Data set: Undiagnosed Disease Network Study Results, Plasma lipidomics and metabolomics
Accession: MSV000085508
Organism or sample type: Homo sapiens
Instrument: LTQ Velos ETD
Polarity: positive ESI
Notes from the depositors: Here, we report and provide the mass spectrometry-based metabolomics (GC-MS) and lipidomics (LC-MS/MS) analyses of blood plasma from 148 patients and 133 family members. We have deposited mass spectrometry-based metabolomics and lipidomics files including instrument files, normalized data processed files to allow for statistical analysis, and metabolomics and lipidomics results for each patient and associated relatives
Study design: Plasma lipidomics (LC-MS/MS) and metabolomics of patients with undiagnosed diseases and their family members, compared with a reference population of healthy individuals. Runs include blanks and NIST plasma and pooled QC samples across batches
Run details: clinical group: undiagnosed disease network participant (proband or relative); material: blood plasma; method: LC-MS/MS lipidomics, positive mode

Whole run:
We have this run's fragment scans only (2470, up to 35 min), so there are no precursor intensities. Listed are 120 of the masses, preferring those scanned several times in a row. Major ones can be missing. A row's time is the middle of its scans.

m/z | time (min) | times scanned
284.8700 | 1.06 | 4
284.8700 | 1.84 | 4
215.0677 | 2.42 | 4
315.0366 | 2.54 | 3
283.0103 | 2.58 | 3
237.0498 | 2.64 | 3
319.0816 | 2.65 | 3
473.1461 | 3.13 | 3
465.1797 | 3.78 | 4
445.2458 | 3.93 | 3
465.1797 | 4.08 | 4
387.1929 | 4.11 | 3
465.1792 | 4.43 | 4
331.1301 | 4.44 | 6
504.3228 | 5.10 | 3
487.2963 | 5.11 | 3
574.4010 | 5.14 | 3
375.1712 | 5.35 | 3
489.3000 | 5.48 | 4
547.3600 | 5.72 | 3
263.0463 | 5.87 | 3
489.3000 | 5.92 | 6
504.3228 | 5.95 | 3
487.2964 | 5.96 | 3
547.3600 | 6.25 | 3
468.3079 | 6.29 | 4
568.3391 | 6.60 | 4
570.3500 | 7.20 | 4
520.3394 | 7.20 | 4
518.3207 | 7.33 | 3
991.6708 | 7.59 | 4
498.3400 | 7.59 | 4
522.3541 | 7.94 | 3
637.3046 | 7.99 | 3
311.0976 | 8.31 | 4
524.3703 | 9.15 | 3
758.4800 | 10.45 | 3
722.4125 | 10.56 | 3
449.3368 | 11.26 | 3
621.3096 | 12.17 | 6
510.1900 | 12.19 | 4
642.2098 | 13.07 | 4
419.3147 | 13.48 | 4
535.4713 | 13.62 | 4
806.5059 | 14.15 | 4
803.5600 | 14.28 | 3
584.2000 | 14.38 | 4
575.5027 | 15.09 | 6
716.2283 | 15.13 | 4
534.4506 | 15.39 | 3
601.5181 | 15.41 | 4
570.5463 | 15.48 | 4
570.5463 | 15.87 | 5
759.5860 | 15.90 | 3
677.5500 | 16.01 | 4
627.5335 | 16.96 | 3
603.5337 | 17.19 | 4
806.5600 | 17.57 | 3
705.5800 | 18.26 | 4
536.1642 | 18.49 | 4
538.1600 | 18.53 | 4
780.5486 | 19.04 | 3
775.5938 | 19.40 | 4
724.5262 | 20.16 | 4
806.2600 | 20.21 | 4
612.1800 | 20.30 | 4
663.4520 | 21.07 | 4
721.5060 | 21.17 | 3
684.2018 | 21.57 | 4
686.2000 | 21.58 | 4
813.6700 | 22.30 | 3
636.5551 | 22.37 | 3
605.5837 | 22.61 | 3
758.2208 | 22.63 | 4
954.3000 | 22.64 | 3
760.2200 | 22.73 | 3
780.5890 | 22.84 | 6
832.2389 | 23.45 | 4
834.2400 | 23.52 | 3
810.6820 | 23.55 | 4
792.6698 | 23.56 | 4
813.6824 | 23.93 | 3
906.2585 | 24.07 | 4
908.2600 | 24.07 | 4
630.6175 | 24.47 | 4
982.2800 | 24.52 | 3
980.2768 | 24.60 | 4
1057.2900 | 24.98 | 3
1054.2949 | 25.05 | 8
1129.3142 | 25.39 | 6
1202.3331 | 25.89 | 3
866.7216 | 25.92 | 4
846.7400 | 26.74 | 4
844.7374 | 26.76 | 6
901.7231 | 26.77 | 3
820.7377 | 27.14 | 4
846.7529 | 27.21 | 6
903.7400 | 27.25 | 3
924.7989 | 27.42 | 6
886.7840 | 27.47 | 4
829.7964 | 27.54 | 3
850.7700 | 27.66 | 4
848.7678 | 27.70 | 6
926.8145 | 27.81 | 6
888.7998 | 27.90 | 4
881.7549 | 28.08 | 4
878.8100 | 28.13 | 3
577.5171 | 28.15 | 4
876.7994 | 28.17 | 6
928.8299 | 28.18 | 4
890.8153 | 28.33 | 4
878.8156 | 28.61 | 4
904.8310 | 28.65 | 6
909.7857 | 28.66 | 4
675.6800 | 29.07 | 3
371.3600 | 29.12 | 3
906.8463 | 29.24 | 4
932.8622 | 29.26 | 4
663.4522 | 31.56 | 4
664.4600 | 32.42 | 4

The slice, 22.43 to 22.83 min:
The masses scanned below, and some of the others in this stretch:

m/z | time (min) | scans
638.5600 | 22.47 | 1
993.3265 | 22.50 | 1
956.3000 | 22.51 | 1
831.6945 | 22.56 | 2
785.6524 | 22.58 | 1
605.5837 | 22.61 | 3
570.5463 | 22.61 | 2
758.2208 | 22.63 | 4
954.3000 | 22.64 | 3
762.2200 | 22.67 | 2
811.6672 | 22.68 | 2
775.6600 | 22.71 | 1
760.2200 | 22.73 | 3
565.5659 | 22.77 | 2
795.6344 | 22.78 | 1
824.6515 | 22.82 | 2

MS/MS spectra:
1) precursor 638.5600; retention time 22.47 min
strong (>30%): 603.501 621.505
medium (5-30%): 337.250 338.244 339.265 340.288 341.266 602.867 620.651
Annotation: Tentative composition C39H74NO5+. The selected precursor is its M+2 isotope peak.

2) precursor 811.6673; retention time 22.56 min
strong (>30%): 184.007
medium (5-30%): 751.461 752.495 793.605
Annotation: Likely the lipid SM 42:3;O2 (C47H91N2O6P, [M+H]+). This scan alone may not settle the call. (p = 0.76)

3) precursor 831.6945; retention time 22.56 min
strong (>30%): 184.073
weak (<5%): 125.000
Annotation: Likely formula C47H95N2O7P ([M+H]+, ion C47H96N2O7P+). (p = 0.82).
Peak formulas, by exact mass: 125.000: C2H6O4P+; 184.073: C5H15NO4P+

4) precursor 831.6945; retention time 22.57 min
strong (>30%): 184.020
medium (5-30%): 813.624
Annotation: Tentative composition C47H96N2O7P+. This scan alone may not settle the call.

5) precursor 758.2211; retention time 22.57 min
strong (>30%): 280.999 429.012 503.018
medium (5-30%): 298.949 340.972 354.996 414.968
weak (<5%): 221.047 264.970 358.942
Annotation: Likely siloxane background ion. This scan alone may not settle the call. (p = 0.93)

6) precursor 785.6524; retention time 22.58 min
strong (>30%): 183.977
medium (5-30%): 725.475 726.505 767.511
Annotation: The ion is C45H90N2O6P+. This scan alone may not settle the call.

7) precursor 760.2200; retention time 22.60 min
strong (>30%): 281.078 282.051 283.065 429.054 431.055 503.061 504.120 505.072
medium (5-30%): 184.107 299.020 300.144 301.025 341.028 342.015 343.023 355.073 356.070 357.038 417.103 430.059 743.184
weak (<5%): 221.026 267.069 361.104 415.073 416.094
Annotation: Likely siloxane background ion. This scan alone may not settle the call. (p = 0.93)

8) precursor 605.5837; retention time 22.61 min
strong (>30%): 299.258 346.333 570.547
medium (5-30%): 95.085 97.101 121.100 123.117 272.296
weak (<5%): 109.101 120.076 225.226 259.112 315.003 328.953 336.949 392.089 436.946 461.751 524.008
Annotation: Precursor loses H2O + NH3 to 570.547. Small ions: 123.117 C9H15+, 97.101 C7H13+, 95.085 C7H11+.

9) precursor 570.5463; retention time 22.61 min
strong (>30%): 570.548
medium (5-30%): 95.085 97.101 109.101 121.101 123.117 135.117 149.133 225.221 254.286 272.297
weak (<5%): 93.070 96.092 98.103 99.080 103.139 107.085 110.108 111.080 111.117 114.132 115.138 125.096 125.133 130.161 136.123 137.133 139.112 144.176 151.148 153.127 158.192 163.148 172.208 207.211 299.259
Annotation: Small ions: 163.148 C12H19+, 153.127 C10H17O+, 151.148 C11H19+, 149.133 C11H17+, 139.112 C9H15O+, 137.133 C10H17+, 135.117 C10H15+, 125.133 C9H17+, 123.117 C9H15+, 121.101 C9H13+, 111.117 C8H15+, 111.080 C7H11O+, 109.101 C8H13+, 107.085 C8H11+, 97.101 C7H13+, 95.085 C7H11+, 93.070 C7H9+.

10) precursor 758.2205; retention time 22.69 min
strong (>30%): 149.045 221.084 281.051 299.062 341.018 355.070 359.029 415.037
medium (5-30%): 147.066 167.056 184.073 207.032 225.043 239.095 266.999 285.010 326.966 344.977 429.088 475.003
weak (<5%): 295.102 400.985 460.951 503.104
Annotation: Small ions: 149.045 C5H9O5+, 147.066 C6H11O4+.

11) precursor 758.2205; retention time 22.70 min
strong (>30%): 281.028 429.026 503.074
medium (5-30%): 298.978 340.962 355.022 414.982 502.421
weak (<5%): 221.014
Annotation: Likely siloxane background ion. This scan alone may not settle the call. (p = 0.93)

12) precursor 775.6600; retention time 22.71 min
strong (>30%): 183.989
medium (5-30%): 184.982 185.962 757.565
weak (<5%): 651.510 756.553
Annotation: A weak lead: PE-Cer 42:1;O2, C44H89N2O6P, [M+H]+. The selected precursor is its M+2 isotope peak. (p = 0.58)

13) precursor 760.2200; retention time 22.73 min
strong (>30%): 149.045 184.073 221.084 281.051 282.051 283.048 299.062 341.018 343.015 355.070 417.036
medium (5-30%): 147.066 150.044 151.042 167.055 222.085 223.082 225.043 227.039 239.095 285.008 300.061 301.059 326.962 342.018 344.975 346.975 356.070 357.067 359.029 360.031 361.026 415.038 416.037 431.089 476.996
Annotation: Small ions: 149.045 C5H9O5+, 147.066 C6H11O4+.

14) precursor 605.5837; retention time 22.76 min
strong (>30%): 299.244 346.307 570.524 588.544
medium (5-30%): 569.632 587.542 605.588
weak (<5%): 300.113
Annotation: Likely inorganic or metal-containing ion. This scan alone may not settle the call. (p = 0.78)

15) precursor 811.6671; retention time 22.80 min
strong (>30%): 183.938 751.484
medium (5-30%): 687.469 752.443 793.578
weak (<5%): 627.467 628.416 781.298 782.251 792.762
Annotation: Tentative composition C47H92N2O6P+. This scan alone may not settle the call. Much of the strong signal is not assigned to this ion.

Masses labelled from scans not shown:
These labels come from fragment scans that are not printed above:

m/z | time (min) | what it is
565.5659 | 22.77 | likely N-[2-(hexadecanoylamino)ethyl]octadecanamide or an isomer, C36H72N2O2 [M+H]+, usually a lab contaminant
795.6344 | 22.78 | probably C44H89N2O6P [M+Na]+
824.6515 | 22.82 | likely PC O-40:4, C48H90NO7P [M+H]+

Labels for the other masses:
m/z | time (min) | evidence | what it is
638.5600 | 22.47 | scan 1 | perhaps an isotope peak of C39H74NO5+
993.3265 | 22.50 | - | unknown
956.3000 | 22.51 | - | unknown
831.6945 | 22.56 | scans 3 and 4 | probably C47H95N2O7P [M+H]+
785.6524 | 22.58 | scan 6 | probably C45H90N2O6P+
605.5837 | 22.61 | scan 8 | unknown
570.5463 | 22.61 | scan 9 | unknown
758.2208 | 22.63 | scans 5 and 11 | probably a siloxane background ion
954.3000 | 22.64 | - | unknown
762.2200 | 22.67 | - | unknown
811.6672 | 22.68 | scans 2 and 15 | likely SM 42:3;O2, C47H91N2O6P [M+H]+
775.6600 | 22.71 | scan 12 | perhaps an isotope peak of C44H90N2O6P+
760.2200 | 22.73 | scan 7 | probably a siloxane background ion